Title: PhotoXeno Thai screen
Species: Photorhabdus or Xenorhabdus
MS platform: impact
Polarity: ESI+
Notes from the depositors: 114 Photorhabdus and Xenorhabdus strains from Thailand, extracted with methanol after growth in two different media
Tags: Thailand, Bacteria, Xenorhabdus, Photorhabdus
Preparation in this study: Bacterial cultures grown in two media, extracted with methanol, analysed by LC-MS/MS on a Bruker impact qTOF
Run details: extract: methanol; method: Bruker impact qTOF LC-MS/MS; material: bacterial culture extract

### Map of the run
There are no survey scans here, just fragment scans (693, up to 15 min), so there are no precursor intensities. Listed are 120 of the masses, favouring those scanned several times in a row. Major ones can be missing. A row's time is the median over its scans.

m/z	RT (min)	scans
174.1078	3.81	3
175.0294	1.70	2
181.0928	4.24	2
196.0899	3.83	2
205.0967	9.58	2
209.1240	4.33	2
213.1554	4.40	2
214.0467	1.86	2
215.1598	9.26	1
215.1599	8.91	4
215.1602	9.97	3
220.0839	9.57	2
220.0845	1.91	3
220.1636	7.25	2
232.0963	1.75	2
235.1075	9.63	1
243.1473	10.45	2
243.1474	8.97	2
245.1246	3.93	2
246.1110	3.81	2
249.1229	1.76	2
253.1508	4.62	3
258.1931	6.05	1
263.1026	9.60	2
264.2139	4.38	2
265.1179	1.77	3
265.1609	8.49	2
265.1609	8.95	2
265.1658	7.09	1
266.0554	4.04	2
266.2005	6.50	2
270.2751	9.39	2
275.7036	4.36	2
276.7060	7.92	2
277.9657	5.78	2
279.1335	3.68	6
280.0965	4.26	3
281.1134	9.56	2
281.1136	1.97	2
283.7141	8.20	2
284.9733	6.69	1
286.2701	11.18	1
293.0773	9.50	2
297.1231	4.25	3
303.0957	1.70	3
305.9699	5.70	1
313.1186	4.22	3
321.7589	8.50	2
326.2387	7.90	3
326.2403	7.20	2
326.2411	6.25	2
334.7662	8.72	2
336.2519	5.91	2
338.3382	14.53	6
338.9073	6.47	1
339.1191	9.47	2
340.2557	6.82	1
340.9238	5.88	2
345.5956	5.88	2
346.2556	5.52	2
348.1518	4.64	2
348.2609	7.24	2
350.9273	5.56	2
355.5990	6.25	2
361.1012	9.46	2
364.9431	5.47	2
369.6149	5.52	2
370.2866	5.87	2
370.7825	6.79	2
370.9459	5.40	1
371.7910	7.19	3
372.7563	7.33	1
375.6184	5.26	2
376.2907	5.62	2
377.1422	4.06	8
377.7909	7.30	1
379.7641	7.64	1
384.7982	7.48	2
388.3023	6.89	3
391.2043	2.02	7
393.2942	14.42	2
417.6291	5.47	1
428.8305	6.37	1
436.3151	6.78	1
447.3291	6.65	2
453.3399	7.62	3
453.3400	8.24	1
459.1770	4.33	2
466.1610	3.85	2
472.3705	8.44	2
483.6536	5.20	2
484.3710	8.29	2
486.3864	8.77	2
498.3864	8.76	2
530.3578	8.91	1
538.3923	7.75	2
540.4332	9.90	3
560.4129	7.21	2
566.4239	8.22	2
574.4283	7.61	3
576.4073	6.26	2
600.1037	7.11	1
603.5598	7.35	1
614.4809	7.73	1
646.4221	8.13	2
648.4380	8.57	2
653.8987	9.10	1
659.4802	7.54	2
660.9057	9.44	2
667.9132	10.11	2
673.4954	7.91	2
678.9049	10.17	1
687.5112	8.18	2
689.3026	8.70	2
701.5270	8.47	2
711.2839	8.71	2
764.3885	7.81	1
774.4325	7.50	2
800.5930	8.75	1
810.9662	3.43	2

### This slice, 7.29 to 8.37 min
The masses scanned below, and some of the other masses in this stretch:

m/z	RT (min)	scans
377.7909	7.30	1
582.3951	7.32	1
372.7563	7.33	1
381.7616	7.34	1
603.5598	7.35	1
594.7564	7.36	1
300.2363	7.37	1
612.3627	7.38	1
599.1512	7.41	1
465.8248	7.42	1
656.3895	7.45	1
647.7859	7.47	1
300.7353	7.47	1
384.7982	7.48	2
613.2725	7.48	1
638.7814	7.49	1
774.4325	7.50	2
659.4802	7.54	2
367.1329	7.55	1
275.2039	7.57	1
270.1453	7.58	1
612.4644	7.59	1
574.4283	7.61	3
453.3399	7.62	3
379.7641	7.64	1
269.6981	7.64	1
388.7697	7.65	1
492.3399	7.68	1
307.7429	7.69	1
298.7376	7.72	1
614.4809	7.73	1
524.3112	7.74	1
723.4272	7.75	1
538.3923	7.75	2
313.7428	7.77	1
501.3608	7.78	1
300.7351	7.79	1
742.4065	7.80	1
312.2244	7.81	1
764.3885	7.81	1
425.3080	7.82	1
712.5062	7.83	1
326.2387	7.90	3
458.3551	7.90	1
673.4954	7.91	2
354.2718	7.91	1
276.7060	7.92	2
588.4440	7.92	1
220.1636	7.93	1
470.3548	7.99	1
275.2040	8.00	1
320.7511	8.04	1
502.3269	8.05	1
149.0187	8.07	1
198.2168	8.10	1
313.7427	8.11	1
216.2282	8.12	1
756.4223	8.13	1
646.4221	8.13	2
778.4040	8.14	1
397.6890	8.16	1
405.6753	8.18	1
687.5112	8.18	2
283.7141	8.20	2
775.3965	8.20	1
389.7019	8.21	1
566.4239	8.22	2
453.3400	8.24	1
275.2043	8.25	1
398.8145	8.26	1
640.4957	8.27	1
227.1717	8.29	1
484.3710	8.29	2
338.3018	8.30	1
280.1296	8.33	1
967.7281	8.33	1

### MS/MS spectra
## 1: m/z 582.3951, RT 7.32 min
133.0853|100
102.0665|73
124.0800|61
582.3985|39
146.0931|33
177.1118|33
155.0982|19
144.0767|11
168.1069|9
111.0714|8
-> Tentatively CNC(C(=O)NC(C(=O)N(C)C(C(=O)N(C)C(C(=O)NCCc1ccccc1)C(C)C)C(C)C)C(C)C)C(C)C or a related isomer (C31H53N5O4, [M+Na]+). This ion alone may not settle the call. Confidence 0.50.
Peak formulas, by exact mass: 582.3985 = precursor; 102.0665 = C3H8N3O+

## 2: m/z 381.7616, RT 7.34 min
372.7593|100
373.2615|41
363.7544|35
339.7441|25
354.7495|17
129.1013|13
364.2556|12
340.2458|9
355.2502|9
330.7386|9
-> Precursor loses H2O to 363.7544, HCN to 354.7495.

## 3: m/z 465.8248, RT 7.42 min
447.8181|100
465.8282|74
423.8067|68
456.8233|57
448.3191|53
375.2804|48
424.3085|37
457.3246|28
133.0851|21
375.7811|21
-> Precursor loses H2O to 447.8181.

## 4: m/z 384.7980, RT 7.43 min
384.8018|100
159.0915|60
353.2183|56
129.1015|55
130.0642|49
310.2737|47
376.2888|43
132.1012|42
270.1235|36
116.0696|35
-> By mass alone: 116.0696 C5H10NO2+.

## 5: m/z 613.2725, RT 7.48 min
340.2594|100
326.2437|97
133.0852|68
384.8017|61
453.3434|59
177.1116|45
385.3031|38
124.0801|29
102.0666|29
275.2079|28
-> Ion formula C33H37N6O6+; adduct and structure open. A better scan would help confirm this.

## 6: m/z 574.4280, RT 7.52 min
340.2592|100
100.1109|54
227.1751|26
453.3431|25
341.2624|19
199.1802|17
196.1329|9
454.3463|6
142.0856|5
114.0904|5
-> Ion C32H56N5O4+, likely [M+H]+ of C32H55N5O4; structure open. Confidence 0.98.
Chance of each structure for C32H55N5O4 [M+H]+: CC(C)C(NC(=O)C(C(C)C)N(C)C)C(=O)N(C)C(C(=O)N(C)C(C(=O)NCCc1ccccc1)C(C)C)C(C)C (in silico) (0.13); Rhabdopeptide 2, CNC(C(=O)N(C)C(CC(C)C)C(=O)NC(C(=O)N(C)C(C(=O)NCCc1ccccc1)C(C)C)C(C)C)C(C)C (0.12); Rhabdopeptide 1, CNC(CC(C)C)C(=O)N(C)C(C(=O)NC(C(=O)N(C)C(C(=O)NCCc1ccccc1)C(C)C)C(C)C)C(C)C (0.10); CNC(CC(C)C)C(=O)NC(C(=O)N(C)C(C(=O)N(C)C(C(=O)NCCc1ccccc1)C(C)C)C(C)C)C(C)C (0.08); not listed (0.57)
Peak formulas, by exact mass: 227.1751 = C12H23N2O2+; 199.1802 = C11H23N2O+; 196.1329 = C11H18NO2+; 142.0856 = C7H12NO2+; 114.0904 = C6H12NO+; 100.1109 = C6H14N+

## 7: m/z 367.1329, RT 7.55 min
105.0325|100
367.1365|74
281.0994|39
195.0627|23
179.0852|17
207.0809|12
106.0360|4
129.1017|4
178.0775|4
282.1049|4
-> Ion C16H24NaO8+, likely [M+Na]+ of C16H24O8; structure open. Confidence 0.80.
Chance of each structure for C16H24O8 [M+Na]+: CC1CC(=O)OC(C)CC(=O)OC(C)CC(=O)OC(C)CC(=O)O1 (0.48); CCC1OC(=O)C(CC)OC(=O)C(CC)OC(=O)C(CC)OC1=O (0.08); not listed (0.44)
Peak formulas, by exact mass: 367.1365 = precursor; 207.0809 = C15H11O+; 179.0852 = C14H11+; 105.0325 = C7H5O+

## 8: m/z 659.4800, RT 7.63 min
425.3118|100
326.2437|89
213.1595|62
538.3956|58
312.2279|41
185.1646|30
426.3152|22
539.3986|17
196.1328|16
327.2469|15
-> Ion C36H63N6O5+, likely [M+H]+ of C36H62N6O5; structure open. Confidence 0.98.
Chance of each structure for C36H62N6O5 [M+H]+: Rhabdopeptide N, CNC(C(=O)NC(C(=O)N(C)C(C(=O)NC(C(=O)N(C)C(C(=O)NCCc1ccccc1)C(C)C)C(C)C)C(C)C)C(C)C)C(C)C (0.18); CC(C)C(N)C(=O)N(C)C(C(=O)NC(C(=O)N(C)C(C(=O)N(C)C(C(=O)NCCc1ccccc1)C(C)C)C(C)C)C(C)C)C(C)C (in silico) (0.12); Rhabdopeptide L, CNC(C(=O)NC(C(=O)NC(C(=O)N(C)C(C(=O)N(C)C(C(=O)NCCc1ccccc1)C(C)C)C(C)C)C(C)C)C(C)C)C(C)C (0.07); Rhabdopeptide M, CNC(C(=O)NC(C(=O)N(C)C(C(=O)N(C)C(C(=O)NC(C(=O)NCCc1ccccc1)C(C)C)C(C)C)C(C)C)C(C)C)C(C)C (0.03); not listed (0.60)
Peak formulas, by exact mass: 213.1595 = C11H21N2O2+; 196.1328 = C11H18NO2+; 185.1646 = C10H21N2O+

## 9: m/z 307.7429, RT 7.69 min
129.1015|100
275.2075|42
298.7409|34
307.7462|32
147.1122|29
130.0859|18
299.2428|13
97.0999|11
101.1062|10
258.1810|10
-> By mass alone: 101.1062 C5H13N2+, 97.0999 C7H13+.

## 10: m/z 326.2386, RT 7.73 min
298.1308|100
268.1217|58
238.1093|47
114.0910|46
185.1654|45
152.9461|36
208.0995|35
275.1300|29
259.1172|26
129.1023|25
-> No annotation.

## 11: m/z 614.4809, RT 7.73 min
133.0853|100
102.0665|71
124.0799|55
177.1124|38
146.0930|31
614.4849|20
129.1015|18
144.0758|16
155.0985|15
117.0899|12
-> Tentative composition C31H68NO10+. Confidence 0.51.
Peak formulas, by exact mass: 614.4849 = precursor; 177.1124 = C8H17O4+; 133.0853 = C6H13O3+; 117.0899 = C6H13O2+

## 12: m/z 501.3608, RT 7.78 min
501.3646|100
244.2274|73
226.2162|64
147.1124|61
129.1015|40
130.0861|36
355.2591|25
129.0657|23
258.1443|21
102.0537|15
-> Ion C25H49N4O6+, likely [M+H]+ of C25H48N4O6; structure open. Confidence 1.00.
Chance of each structure for C25H48N4O6 [M+H]+: CCCCCCCCCCCC(O)CC(=O)NC(CCC(N)=O)C(=O)NC(CCCCN)C(=O)O (in silico) (0.15); not listed (0.85)
Peak formulas, by exact mass: 501.3646 = precursor; 244.2274 = C14H30NO2+; 226.2162 = C14H28NO+; 147.1124 = C6H15N2O2+; 130.0861 = C6H12NO2+; 129.0657 = C5H9N2O2+; 102.0537 = C4H8NO2+

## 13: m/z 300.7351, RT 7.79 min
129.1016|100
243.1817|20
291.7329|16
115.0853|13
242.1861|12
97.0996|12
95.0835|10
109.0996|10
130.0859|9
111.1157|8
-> By mass alone: 97.0996 C7H13+.

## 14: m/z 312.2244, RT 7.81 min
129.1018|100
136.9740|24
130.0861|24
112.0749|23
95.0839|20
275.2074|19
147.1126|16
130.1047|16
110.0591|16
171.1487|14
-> Candidate ion formulas, none certain: C16H30N3O3+ 0.10.

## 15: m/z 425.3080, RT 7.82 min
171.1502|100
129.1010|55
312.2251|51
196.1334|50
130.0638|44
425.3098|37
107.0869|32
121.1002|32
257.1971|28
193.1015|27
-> By mass alone: 171.1502 C9H19N2O+.

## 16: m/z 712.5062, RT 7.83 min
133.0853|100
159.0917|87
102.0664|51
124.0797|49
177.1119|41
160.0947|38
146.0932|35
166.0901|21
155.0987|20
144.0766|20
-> Ion C39H66N7O5+, likely [M+H]+ of C39H65N7O5; structure open. Confidence 0.75. Likely class: Carboxylic acids and derivatives. A better scan would help confirm this.
Chance of each structure for C39H65N7O5 [M+H]+: Rhabdopeptide J, CNC(C(=O)NC(C(=O)N(C)C(C(=O)N(C)C(C(=O)N(C)C(C(=O)NCCc1c[nH]c2ccccc12)C(C)C)C(C)C)C(C)C)C(C)C)C(C)C (0.27); not listed (0.73)
Peak formulas, by exact mass: 159.0917 = C10H11N2+; 144.0766 = C5H10N3O2+; 102.0664 = C3H8N3O+

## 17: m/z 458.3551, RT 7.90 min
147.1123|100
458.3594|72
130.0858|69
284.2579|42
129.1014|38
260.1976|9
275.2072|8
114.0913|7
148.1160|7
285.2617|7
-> Ion C24H48N3O5+, likely [M+H]+ of C24H47N3O5; structure open. Confidence 0.95.
Chance of each structure for C24H47N3O5 [M+H]+: CCCCCCCCCC(O)CC(=O)NC(C(=O)NC(CCCCN)C(=O)O)C(C)CC (in silico) (0.09); CCCCCCCCCC(O)CC(=O)NC(CC(C)C)C(=O)NC(CCCCN)C(=O)O (in silico) (0.06); not listed (0.85)
Peak formulas, by exact mass: 458.3594 = precursor; 284.2579 = C17H34NO2+ (C7H14N2O3 lost); 260.1976 = C12H26N3O3+ (C12H22O2 lost); 147.1123 = C6H15N2O2+; 130.0858 = C6H12NO2+; 114.0913 = C6H12NO+

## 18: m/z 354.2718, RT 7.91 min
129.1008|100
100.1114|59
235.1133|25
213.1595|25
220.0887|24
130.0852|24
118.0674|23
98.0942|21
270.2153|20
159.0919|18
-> Ion formula C19H36N3O3+; adduct and structure open. May be an in-source fragment. Confidence 0.93.
Peak formulas, by exact mass: 270.2153 = C14H28N3O2+ (C5H8O lost); 213.1595 = C11H21N2O2+ (C8H15NO lost); 159.0919 = C10H11N2+; 130.0852 = C6H12NO2+; 100.1114 = C6H14N+; 98.0942 = C6H12N+

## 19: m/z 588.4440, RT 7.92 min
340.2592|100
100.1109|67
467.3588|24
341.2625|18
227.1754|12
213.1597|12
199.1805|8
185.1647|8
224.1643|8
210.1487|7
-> Tentatively CNC(C(=O)N(C)C(C(=O)N(C)C(C(=O)N(C)C(CC(C)C)C(=O)NCCc1ccccc1)C(C)C)C(C)C)C(C)C or a related isomer (C33H57N5O4, [M+H]+). Confidence 0.51.
Peak formulas, by exact mass: 224.1643 = C13H22NO2+; 213.1597 = C11H21N2O2+; 210.1487 = C12H20NO2+; 199.1805 = C11H23N2O+; 185.1647 = C10H21N2O+; 100.1109 = C6H14N+

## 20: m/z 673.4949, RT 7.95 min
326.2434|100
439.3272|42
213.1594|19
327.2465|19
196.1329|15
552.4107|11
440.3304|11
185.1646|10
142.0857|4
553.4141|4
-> Ion C37H65N6O5+, likely [M+H]+ of C37H64N6O5; structure open. Confidence 0.98. Likely class: Carboxylic acids and derivatives.
Chance of each structure for C37H64N6O5 [M+H]+: CNC(C(=O)NC(C(=O)N(C)C(C(=O)N(C)C(C(=O)N(C)C(C(=O)NCCc1ccccc1)C(C)C)C(C)C)C(C)C)C(C)C)C(C)C (0.50); not listed (0.50)
Peak formulas, by exact mass: 213.1594 = C11H21N2O2+; 196.1329 = C11H18NO2+; 185.1646 = C10H21N2O+; 142.0857 = C7H12NO2+

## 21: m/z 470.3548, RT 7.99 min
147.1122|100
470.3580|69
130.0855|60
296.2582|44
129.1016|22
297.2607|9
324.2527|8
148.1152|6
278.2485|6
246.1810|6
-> Tentative composition C25H48N3O5+. Confidence 0.54.
Peak formulas, by exact mass: 470.3580 = precursor; 324.2527 = C19H34NO3+ (C6H14N2O2 lost); 296.2582 = C18H34NO2+ (C7H14N2O3 lost); 278.2485 = C18H32NO+ (C7H16N2O4 lost); 147.1122 = C6H15N2O2+; 130.0855 = C6H12NO2+

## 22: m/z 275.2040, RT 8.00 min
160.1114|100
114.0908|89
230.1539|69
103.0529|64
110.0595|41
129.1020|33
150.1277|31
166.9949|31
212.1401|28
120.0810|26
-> Not annotated.

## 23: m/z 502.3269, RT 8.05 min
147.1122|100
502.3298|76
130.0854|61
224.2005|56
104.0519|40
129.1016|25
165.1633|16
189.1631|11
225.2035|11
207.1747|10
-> Ion C25H48N3O5S+, likely [M+H]+ of C25H47N3O5S; structure open. Confidence 0.82. Likely class: Carboxylic acids and derivatives.
Chance of each structure for C25H47N3O5S [M+H]+: CCCCC=CCCCCCC(O)CC(=O)NC(CCSC)C(=O)NC(CCCCN)C(=O)O (in silico) (0.10); not listed (0.90)
Peak formulas, by exact mass: 502.3298 = precursor; 224.2005 = C14H26NO+; 207.1747 = C14H23O+; 189.1631 = C14H21+; 165.1633 = C12H21+; 147.1122 = C6H15N2O2+; 130.0854 = C6H12NO2+; 104.0519 = C4H10NS+

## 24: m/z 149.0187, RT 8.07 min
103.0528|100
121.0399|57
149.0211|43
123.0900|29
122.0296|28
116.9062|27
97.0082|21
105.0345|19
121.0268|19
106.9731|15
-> Precursor loses C3H6 to 106.9731.

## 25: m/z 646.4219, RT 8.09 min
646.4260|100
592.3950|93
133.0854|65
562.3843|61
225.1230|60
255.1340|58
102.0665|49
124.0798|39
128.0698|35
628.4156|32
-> Precursor loses H2O to 628.4156, 3 H2O to 592.3950.

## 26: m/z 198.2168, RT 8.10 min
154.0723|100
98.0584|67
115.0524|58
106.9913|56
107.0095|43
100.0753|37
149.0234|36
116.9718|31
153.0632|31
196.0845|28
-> Not annotated.

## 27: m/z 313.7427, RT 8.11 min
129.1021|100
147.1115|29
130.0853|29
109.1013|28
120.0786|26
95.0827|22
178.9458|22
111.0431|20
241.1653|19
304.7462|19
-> By mass alone: 109.1013 C8H13+.

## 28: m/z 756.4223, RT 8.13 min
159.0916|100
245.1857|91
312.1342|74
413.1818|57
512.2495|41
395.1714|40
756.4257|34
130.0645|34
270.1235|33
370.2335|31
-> Tentatively CCC(C)C1NC(=O)C(C(C)C)NC(=O)C(C(C)O)NC(=O)C(Cc2c[nH]c3ccccc23)NC(=O)C(NC(C)=O)C(C)OC(=O)C(CC(C)C)NC1=O or a related isomer (C38H57N7O9, [M+H]+). Confidence 0.52. Likely class: Peptidomimetics.
Chance of each structure for C38H57N7O9 [M+H]+: CCC(C)C1NC(=O)C(C(C)C)NC(=O)C(C(C)O)NC(=O)C(Cc2c[nH]c3ccccc23)NC(=O)C(NC(C)=O)C(C)OC(=O)C(CC(C)C)NC1=O (0.38); not listed (0.62)
Peak formulas, by exact mass: 756.4257 = precursor; 512.2495 = C26H34N5O6+; 159.0916 = C10H11N2+; 130.0645 = C9H8N+

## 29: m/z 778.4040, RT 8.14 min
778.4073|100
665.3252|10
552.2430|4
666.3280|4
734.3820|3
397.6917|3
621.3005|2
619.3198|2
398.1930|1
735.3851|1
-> Appears at about the same time as scan 28, and the two masses fit one molecule, C38H57N7O9, as [M+H]+ there and [M+Na]+ here. The ion is then C38H57N7NaO9+.

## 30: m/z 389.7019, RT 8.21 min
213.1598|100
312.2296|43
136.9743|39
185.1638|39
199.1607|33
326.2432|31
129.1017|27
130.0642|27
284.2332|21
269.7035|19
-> No annotation.

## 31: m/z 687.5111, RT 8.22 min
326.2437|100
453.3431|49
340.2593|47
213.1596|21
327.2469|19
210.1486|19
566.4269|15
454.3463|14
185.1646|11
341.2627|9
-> Ion C38H67N6O5+, likely [M+H]+ of C38H66N6O5; structure open. Confidence 0.96.
Chance of each structure for C38H66N6O5 [M+H]+: CNC(C(=O)NC(C(=O)N(C)C(C(=O)N(C)C(C(=O)N(C)C(CC(C)C)C(=O)NCCc1ccccc1)C(C)C)C(C)C)C(C)C)C(C)C (in silico) (0.08); CNC(CC(C)C)C(=O)N(C)C(C(=O)NC(C(=O)N(C)C(C(=O)N(C)C(C(=O)NCCc1ccccc1)C(C)C)C(C)C)C(C)C)C(C)C (0.05); CNC(CC(C)C)C(=O)NC(C(=O)N(C)C(C(=O)N(C)C(C(=O)N(C)C(C(=O)NCCc1ccccc1)C(C)C)C(C)C)C(C)C)C(C)C (0.05); not listed (0.82)
Peak formulas, by exact mass: 213.1596 = C11H21N2O2+; 210.1486 = C12H20NO2+; 185.1646 = C10H21N2O+

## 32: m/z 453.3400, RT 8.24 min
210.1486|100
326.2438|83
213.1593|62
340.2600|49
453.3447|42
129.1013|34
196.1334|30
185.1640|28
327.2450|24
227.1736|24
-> Tentative composition C24H45N4O4+. Confidence 0.55.
Peak formulas, by exact mass: 453.3447 = precursor; 227.1736 = C12H23N2O2+; 213.1593 = C11H21N2O2+; 210.1486 = C12H20NO2+; 196.1334 = C11H18NO2+; 185.1640 = C10H21N2O+

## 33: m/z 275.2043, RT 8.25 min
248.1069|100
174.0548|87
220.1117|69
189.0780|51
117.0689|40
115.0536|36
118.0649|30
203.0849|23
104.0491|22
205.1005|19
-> Probably not a sample metabolite as such: calcium adduct ion, CaC17H31+. Confidence 0.51.

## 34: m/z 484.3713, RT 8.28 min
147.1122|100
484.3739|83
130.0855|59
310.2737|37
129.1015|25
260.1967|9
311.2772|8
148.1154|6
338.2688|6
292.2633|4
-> Ion C26H50N3O5+, likely [M+H]+ of C26H49N3O5; structure open. Confidence 0.85.
Peak formulas, by exact mass: 484.3739 = precursor; 338.2688 = C20H36NO3+ (C6H14N2O2 lost); 310.2737 = C19H36NO2+ (C7H14N2O3 lost); 292.2633 = C19H34NO+ (C7H16N2O4 lost); 147.1122 = C6H15N2O2+; 130.0855 = C6H12NO2+

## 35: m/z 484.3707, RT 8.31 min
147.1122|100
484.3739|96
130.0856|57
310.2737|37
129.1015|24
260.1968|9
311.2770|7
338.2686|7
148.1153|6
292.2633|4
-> Ion C26H50N3O5+, likely [M+H]+ of C26H49N3O5; structure open. Confidence 0.85.
Peak formulas, by exact mass: 484.3739 = precursor; 338.2686 = C20H36NO3+ (C6H14N2O2 lost); 310.2737 = C19H36NO2+ (C7H14N2O3 lost); 147.1122 = C6H15N2O2+; 130.0856 = C6H12NO2+

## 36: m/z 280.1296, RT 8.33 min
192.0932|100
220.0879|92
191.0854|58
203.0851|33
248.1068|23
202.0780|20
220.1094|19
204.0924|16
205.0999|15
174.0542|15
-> Probably not a sample metabolite as such: calcium adduct ion, CaC12H25O3Na+. Confidence 0.56.

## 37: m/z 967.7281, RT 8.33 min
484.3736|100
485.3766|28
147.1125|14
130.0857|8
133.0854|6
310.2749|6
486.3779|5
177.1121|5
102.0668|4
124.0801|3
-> Comes out with scan 34, and together they fit one molecule, C26H49N3O5, as [M+H]+ there and [2M+H]+ here. So this ion is probably C52H99N6O10+.
Peak formulas, by exact mass: 310.2749 = C19H36NO2+; 147.1125 = C6H15N2O2+; 130.0857 = C6H12NO2+

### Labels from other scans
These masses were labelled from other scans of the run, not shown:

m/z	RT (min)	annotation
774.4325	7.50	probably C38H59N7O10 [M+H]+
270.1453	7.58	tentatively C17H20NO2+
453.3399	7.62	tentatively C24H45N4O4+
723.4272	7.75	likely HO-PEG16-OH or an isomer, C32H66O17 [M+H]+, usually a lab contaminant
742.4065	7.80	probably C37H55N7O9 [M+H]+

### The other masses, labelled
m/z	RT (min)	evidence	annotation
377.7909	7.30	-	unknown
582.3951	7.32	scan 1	tentatively CNC(C(=O)NC(C(=O)N(C)C(C(=O)N(C)C(C(=O)NCCc1ccccc1)C(C)C)C(C)C)C(C)C)C(C)C or an isomer, C31H53N5O4 [M+Na]+
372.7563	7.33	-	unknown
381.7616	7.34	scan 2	unknown
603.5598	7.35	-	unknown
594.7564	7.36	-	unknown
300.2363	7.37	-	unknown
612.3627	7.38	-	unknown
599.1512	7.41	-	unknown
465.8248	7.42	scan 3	unknown
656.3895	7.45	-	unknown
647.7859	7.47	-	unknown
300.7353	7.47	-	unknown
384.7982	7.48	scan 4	unknown
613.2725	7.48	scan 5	probably C33H37N6O6+
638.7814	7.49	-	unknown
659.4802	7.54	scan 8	probably C36H62N6O5 [M+H]+
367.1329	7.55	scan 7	probably C16H24O8 [M+Na]+
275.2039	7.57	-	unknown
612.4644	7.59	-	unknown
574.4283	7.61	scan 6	probably C32H55N5O4 [M+H]+
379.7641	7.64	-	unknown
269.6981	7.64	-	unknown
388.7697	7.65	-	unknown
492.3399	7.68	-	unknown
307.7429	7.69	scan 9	unknown
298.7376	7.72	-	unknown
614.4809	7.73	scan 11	tentatively C31H68NO10+
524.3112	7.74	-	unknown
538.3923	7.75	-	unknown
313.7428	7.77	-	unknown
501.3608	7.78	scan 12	probably C25H48N4O6 [M+H]+
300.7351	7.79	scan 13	unknown
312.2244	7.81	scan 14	unknown
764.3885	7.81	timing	probably [M+Na]+ of the molecule that gives 742.4065 (C37H55N7O9)
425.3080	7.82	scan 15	unknown
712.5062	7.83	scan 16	probably C39H65N7O5 [M+H]+
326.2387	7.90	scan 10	unknown
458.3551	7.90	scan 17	probably C24H47N3O5 [M+H]+
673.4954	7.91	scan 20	probably C37H64N6O5 [M+H]+
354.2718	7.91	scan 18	probably C19H36N3O3+
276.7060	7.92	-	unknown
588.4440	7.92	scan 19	tentatively CNC(C(=O)N(C)C(C(=O)N(C)C(C(=O)N(C)C(CC(C)C)C(=O)NCCc1ccccc1)C(C)C)C(C)C)C(C)C or an isomer, C33H57N5O4 [M+H]+
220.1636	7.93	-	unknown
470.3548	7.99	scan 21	tentatively C25H48N3O5+
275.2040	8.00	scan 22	unknown
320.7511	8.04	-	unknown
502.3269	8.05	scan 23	probably C25H47N3O5S [M+H]+
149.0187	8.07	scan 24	unknown
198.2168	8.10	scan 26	unknown
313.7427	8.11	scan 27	unknown
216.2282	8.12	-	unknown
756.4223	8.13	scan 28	tentatively CCC(C)C1NC(=O)C(C(C)C)NC(=O)C(C(C)O)NC(=O)C(Cc2c[nH]c3ccccc23)NC(=O)C(NC(C)=O)C(C)OC(=O)C(CC(C)C)NC1=O or an isomer, C38H57N7O9 [M+H]+
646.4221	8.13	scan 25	unknown
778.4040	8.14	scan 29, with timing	probably [M+Na]+ of the molecule that gives 756.4223 (C38H57N7O9)
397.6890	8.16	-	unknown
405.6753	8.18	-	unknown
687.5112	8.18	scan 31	probably C38H66N6O5 [M+H]+
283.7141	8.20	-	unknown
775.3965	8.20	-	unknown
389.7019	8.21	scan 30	unknown
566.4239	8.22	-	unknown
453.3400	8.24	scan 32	tentatively C24H45N4O4+
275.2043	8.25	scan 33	probably a calcium adduct ion
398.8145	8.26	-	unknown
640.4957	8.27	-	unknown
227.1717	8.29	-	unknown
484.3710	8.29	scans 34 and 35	probably C26H49N3O5 [M+H]+
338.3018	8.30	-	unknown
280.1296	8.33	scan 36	probably a calcium adduct ion
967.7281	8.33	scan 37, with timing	probably [2M+H]+ of the molecule that gives 484.3710 (C26H49N3O5)

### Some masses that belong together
- At 7.80 min, 2 masses probably come from one molecule, C37H55N7O9: 742.4065 [M+H]+ and 764.3885 [M+Na]+.
- At 8.13 min, 2 masses probably come from one molecule, tentatively CCC(C)C1NC(=O)C(C(C)C)NC(=O)C(C(C)O)NC(=O)C(Cc2c[nH]c3ccccc23)NC(=O)C(NC(C)=O)C(C)OC(=O)C(CC(C)C)NC1=O or an isomer (C38H57N7O9): 756.4223 [M+H]+ and 778.4040 [M+Na]+.
- At 8.29 min, 2 masses probably come from one molecule, C26H49N3O5: 484.3710 [M+H]+ and 967.7281 [2M+H]+.